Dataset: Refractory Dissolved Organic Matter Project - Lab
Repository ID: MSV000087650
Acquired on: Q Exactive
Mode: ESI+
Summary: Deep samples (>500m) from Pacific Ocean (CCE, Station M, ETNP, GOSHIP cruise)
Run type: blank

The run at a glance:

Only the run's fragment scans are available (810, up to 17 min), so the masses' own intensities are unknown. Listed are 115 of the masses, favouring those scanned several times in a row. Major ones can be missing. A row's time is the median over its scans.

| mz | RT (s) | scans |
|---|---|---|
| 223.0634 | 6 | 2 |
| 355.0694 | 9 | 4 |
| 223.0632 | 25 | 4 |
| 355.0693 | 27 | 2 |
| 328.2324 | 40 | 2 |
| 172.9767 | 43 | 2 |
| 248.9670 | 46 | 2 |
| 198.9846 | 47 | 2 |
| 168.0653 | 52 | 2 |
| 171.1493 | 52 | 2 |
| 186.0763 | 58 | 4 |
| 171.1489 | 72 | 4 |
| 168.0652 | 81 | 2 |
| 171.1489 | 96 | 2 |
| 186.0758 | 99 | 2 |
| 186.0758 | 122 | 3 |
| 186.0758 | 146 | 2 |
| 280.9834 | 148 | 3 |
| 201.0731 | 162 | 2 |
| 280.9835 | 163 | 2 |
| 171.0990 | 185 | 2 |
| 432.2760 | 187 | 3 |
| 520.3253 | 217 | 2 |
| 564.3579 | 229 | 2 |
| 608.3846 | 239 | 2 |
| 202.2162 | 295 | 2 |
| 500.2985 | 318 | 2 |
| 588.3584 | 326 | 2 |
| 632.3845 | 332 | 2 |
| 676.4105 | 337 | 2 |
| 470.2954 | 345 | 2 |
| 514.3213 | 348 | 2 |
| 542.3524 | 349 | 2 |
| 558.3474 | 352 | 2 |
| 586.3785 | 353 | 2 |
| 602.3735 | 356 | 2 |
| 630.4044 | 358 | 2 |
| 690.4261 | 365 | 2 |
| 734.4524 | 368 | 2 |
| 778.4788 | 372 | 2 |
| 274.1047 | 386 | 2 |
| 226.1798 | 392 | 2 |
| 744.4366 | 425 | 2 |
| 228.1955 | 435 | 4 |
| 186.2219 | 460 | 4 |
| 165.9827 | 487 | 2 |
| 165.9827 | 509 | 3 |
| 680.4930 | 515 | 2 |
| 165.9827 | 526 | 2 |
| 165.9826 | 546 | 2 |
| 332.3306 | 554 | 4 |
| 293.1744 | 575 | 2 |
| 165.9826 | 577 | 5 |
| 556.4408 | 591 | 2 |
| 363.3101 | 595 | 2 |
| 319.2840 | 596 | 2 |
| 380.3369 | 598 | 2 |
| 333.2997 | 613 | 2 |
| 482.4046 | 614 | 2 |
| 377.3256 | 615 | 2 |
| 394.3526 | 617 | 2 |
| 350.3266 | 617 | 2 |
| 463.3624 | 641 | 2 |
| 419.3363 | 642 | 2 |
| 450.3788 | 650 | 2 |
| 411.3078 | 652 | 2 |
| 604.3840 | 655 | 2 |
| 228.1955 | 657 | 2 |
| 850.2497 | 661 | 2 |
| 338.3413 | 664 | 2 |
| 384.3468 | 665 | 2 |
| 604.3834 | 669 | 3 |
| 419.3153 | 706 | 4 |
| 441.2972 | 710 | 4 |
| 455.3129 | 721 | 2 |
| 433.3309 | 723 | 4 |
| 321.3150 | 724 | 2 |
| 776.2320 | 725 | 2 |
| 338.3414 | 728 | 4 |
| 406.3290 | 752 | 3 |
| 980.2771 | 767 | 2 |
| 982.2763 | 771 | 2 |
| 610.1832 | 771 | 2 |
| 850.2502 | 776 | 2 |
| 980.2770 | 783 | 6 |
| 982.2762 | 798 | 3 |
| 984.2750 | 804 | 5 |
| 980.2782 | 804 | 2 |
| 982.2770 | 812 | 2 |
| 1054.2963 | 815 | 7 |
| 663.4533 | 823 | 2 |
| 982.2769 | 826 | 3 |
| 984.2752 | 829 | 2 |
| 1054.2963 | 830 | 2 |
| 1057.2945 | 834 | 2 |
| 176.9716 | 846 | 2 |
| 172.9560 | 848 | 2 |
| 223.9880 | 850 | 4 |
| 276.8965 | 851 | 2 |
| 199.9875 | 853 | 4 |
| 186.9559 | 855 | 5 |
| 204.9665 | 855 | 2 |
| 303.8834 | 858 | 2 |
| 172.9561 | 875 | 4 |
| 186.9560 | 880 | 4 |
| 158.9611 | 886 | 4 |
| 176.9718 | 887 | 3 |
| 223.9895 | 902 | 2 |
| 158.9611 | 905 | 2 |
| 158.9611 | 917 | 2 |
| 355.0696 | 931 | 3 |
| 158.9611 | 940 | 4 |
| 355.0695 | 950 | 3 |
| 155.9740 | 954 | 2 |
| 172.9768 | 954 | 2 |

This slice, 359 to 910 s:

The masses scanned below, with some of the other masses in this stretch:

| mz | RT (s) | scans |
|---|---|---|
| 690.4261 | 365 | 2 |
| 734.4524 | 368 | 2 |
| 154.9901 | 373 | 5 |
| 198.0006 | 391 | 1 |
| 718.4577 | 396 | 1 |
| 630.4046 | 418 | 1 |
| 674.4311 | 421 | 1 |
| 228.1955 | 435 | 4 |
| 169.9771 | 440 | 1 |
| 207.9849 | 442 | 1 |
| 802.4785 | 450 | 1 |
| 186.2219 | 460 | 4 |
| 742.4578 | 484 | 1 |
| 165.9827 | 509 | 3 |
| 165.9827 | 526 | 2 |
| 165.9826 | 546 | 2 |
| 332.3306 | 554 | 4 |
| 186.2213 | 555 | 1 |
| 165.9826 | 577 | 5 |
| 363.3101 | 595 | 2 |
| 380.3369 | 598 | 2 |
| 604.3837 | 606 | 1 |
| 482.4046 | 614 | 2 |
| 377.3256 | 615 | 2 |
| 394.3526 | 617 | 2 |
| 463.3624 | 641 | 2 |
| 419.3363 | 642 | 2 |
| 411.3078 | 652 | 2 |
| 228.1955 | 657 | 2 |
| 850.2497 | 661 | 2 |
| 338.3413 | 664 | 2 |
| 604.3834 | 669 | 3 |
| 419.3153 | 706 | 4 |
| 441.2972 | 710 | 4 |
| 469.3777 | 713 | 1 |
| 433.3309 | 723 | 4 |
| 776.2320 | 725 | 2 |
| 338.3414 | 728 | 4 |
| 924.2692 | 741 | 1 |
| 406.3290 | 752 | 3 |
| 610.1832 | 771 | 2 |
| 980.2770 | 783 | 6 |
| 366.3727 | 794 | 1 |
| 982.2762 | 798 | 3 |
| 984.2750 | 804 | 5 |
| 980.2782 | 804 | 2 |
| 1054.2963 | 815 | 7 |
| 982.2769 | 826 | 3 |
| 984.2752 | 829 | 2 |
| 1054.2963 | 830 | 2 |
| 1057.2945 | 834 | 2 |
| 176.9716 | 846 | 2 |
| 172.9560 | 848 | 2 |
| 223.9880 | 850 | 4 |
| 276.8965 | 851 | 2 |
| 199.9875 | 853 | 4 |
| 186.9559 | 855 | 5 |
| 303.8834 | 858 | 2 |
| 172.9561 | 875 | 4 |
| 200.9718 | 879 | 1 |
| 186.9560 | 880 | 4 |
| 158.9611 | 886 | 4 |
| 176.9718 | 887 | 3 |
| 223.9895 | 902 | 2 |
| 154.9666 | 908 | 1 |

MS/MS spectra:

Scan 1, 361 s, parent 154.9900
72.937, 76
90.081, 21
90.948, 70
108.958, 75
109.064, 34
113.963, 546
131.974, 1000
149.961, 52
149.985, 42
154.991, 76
Reads as inorganic or metal-containing ion. Estimated probability 0.80.

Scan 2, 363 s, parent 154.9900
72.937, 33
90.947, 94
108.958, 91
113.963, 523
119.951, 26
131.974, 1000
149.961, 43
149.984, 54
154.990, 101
Reads as inorganic or metal-containing ion. Estimated probability 0.80.

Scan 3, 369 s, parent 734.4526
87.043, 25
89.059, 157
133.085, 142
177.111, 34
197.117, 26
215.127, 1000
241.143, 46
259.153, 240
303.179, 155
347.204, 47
Likely formula C33H64O16 ([M+NH4]+, ion C33H68NO16+). Estimated probability 0.87.
Peak formulas, by exact mass:
- m/z 89.059 C4H9O2+
- m/z 133.085 C6H13O3+
- m/z 215.127 C11H19O4+
- m/z 241.143 C13H21O4+
- m/z 259.153 C13H23O5+
- m/z 303.179 C15H27O6+
- m/z 347.204 C17H31O7+

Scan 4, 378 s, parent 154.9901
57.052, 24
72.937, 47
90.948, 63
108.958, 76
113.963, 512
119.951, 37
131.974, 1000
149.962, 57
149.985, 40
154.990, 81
Reads as inorganic or metal-containing ion. Estimated probability 0.80.

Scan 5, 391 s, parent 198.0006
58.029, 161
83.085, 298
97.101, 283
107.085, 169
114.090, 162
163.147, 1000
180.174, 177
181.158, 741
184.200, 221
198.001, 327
Unknown.

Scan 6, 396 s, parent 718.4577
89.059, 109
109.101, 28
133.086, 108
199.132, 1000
Likely formula C33H64O15 ([M+NH4]+, ion C33H68NO15+). Estimated probability 0.73.
Peak formulas, by exact mass:
- m/z 89.059 C4H9O2+
- m/z 133.086 C6H13O3+
- m/z 199.132 C11H19O3+

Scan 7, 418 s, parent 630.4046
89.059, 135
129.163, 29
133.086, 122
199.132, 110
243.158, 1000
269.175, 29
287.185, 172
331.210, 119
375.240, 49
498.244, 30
Likely formula C29H56O13 ([M+NH4]+, ion C29H60NO13+). Estimated probability 0.86.
Peak formulas, by exact mass:
- m/z 89.059 C4H9O2+
- m/z 133.086 C6H13O3+
- m/z 199.132 C11H19O3+
- m/z 243.158 C13H23O4+
- m/z 287.185 C15H27O5+
- m/z 331.210 C17H31O6+
Ranked candidates for C29H56O13 [M+NH4]+:
- O=C(O)CCCCCCCCCC(=O)OCCOCCOCCOCCOCCOCCOCCOCCOCCO (in silico) (9%)
- O=C(CCCCCCCCCC(=O)OCCOCCOCCOCCOCCO)OCCOCCOCCOCCO (in silico) (3%)
- other (88%)

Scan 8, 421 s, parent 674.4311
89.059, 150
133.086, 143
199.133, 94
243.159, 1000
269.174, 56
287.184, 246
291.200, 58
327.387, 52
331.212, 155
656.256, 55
Likely formula C31H60O14 ([M+NH4]+, ion C31H64NO14+). Estimated probability 0.88.
Peak formulas, by exact mass:
- m/z 89.059 C4H9O2+
- m/z 133.086 C6H13O3+
- m/z 199.133 C11H19O3+
- m/z 243.159 C13H23O4+
- m/z 269.174 C15H25O4+
- m/z 287.184 C15H27O5+
- m/z 331.212 C20H29NO3+•
Ranked candidates for C31H60O14 [M+NH4]+:
- O=C(O)CCCCCCCCCC(=O)OCCOCCOCCOCCOCCOCCOCCOCCOCCOCCO (in silico) (9%)
- O=C(CCCCCCCCCC(=O)OCCOCCOCCOCCOCCOCCO)OCCOCCOCCOCCO (in silico) (3%)
- other (88%)

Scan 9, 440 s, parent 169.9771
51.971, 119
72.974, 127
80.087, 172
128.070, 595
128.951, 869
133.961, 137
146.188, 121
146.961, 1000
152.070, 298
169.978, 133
Probably not a sample metabolite as such: iron adduct ion, FeC4H6N2O2+. Estimated probability 0.72.

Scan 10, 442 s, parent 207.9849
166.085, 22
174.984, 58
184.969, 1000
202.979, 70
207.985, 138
Reads as inorganic or metal-containing ion. Estimated probability 0.80.

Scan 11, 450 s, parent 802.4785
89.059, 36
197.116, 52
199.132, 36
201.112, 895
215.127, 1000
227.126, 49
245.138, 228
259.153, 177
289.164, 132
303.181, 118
Likely formula C37H68O17 ([M+NH4]+, ion C37H72NO17+). Estimated probability 0.78. Likely class: Carboxylic acids and derivatives.
Peak formulas, by exact mass:
- m/z 197.116 C11H17O3+
- m/z 201.112 C10H17O4+
- m/z 215.127 C11H19O4+
- m/z 245.138 C12H21O5+
- m/z 259.153 C13H23O5+
- m/z 289.164 C14H25O6+
- m/z 303.181 C18H25NO3+•
Ranked candidates for C37H68O17 [M+NH4]+:
- O=C(O)CCCCCCCC(=O)OCCOCCOCCOCCOCCOCCOCCOCCOCCOCCOC(=O)CCCCCCC(=O)O (in silico) (20%)
- other (80%)

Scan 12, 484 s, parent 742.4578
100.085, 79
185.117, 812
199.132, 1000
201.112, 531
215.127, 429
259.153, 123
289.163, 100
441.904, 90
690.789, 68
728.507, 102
Tentative formulas, best first: C35H68NO15+ 0.35.

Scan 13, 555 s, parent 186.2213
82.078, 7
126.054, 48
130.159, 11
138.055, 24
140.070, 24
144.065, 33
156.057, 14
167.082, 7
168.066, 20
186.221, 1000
Composition C12H28N+; not identified further.

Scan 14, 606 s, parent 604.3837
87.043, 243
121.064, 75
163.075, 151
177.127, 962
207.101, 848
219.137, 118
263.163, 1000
[M+NH4]+ of C34H50O8, probably Cc1cc(CCC(=O)OCCOCCOCCOC(=O)CCc2cc(C)c(O)c(C(C)(C)C)c2)cc(C(C)(C)C)c1O. Estimated probability 0.84. Likely class: Benzene and substituted derivatives.
Peak formulas, by exact mass:
- m/z 87.043 C4H7O2+
- m/z 121.064 C8H9O+
- m/z 163.075 C10H11O2+
- m/z 177.127 C12H17O+
- m/z 207.101 C12H15O3+
- m/z 219.137 C14H19O2+
- m/z 263.163 C16H23O3+
Ranked candidates for C34H50O8 [M+NH4]+:
- Cc1cc(CCC(=O)OCCOCCOCCOC(=O)CCc2cc(C)c(O)c(C(C)(C)C)c2)cc(C(C)(C)C)c1O (84%)
- other (16%)

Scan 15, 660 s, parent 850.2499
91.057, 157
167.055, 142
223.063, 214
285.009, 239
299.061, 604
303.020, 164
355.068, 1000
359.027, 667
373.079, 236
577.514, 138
Reads as siloxane background ion. Estimated probability 0.95.

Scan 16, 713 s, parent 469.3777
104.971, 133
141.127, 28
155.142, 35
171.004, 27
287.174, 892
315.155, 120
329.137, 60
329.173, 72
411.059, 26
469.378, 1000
Tentative formulas, best first: C26H55NaO3P+ 0.43; C30H49N2O2+ 0.23.

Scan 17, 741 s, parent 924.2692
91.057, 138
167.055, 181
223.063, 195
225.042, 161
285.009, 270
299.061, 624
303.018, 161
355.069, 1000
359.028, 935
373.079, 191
Reads as siloxane background ion. Estimated probability 0.95.

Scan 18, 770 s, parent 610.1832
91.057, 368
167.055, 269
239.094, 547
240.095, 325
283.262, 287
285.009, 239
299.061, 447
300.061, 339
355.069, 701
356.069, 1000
Reads as siloxane background ion. Estimated probability 0.95.

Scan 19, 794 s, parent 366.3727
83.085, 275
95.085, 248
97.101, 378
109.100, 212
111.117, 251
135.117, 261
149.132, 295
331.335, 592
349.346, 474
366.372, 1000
A weak lead: FA 24:1 amide, C24H47NO, [M+H]+. Estimated probability 0.52.
Peak formulas, by exact mass:
- m/z 83.085 C6H11+
- m/z 95.085 C7H11+
- m/z 97.101 C7H13+
- m/z 109.100 C8H13+
- m/z 111.117 C8H15+
- m/z 135.117 C10H15+
- m/z 149.132 C11H17+
- m/z 331.335 C24H43+ (loss of H2O + NH3)
- m/z 349.346 C24H45O+ (loss of NH3)
- m/z 366.372 C24H48NO+ (precursor)

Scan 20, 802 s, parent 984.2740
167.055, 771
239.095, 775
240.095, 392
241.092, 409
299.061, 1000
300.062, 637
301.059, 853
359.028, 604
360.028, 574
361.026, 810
Unassigned.

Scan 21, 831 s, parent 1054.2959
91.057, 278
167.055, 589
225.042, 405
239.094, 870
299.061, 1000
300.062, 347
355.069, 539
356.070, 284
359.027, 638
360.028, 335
Reads as siloxane background ion. Estimated probability 0.95.

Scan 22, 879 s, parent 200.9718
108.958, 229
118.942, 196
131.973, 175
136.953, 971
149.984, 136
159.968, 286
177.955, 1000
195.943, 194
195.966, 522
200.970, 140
Reads as inorganic or metal-containing ion. Estimated probability 0.65.

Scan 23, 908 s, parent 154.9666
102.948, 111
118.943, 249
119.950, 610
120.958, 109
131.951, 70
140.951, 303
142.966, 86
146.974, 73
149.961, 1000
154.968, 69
Reads as inorganic or metal-containing ion. Estimated probability 0.80.

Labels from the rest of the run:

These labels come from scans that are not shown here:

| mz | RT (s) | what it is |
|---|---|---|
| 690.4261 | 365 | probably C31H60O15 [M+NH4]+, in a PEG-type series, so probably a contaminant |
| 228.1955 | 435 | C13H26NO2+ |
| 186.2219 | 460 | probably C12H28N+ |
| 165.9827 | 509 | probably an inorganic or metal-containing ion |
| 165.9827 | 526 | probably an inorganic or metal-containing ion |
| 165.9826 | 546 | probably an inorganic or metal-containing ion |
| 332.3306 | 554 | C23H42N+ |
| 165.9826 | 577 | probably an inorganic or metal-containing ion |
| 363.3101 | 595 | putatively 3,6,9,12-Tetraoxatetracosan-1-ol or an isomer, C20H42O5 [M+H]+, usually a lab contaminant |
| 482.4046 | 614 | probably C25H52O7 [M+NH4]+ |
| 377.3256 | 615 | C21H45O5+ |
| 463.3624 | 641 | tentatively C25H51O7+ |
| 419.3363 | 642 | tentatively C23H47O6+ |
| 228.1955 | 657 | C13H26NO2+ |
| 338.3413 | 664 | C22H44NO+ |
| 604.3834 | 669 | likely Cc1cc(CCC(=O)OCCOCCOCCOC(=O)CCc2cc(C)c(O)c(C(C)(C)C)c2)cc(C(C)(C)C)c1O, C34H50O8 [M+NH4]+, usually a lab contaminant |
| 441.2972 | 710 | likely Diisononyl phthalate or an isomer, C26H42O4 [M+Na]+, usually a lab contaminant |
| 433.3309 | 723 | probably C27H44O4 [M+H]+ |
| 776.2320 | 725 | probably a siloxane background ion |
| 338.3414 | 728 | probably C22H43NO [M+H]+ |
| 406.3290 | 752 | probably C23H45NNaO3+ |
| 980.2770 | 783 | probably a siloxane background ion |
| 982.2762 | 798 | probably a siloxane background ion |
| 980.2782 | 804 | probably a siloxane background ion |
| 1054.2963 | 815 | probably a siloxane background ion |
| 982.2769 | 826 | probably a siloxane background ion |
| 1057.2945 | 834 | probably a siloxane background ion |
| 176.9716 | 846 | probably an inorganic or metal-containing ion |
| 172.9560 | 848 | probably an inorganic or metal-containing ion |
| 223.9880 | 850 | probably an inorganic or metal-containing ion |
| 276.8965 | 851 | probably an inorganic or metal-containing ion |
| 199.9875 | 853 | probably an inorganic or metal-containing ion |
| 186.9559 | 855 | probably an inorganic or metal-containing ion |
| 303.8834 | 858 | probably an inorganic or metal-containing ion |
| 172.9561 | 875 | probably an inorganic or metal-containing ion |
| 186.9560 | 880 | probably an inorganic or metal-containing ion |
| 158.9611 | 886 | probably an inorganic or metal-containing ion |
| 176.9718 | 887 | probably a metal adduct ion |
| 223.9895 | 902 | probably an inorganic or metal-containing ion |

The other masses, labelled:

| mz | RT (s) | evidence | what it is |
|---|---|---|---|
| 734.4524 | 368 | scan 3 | probably C33H64O16 [M+NH4]+, in a PEG-type series, so probably a contaminant |
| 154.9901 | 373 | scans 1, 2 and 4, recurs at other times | probably an inorganic or metal-containing ion (perhaps background, or a peak's tail) |
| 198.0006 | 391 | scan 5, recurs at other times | unlabelled (perhaps background, or a peak's tail) |
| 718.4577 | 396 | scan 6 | probably C33H64O15 [M+NH4]+, in a PEG-type series, so probably a contaminant |
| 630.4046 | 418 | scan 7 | probably C29H56O13 [M+NH4]+, in a PEG-type series, so probably a contaminant |
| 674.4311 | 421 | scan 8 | probably C31H60O14 [M+NH4]+, in a PEG-type series, so probably a contaminant |
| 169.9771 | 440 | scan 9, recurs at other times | probably an iron adduct ion (perhaps background, or a peak's tail) |
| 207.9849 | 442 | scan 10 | probably an inorganic or metal-containing ion |
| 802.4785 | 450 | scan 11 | probably C37H68O17 [M+NH4]+ |
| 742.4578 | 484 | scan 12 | unlabelled |
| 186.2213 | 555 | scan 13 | probably C12H28N+ |
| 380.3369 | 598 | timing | probably [M+NH4]+ of the molecule that gives 363.3101 (putatively 3,6,9,12-Tetraoxatetracosan-1-ol or an isomer), usually a lab contaminant |
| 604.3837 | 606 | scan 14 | likely Cc1cc(CCC(=O)OCCOCCOCCOC(=O)CCc2cc(C)c(O)c(C(C)(C)C)c2)cc(C(C)(C)C)c1O, C34H50O8 [M+NH4]+, usually a lab contaminant |
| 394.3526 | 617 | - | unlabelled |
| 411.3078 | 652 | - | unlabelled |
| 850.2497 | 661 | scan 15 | probably a siloxane background ion |
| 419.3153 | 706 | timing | probably [M+H]+ of the molecule that gives 441.2972 (likely Diisononyl phthalate or an isomer), usually a lab contaminant |
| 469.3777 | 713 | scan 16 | unlabelled |
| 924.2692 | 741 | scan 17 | probably a siloxane background ion |
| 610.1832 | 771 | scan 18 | probably a siloxane background ion |
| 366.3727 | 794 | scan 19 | tentatively FA 24:1 amide, C24H47NO [M+H]+, usually a lab contaminant |
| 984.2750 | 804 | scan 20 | unlabelled |
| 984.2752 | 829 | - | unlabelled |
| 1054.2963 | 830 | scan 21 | probably a siloxane background ion |
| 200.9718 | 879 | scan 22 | probably an inorganic or metal-containing ion |
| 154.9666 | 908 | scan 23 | probably an inorganic or metal-containing ion |

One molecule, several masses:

- At 595 s, 2 masses probably come from one molecule, putatively 3,6,9,12-Tetraoxatetracosan-1-ol or an isomer (C20H42O5), usually a lab contaminant: 363.3101 [M+H]+ and 380.3369 [M+NH4]+.
- At 710 s, 2 masses probably come from one molecule, likely Diisononyl phthalate or an isomer (C26H42O4), usually a lab contaminant: 441.2972 [M+Na]+ and 419.3153 [M+H]+.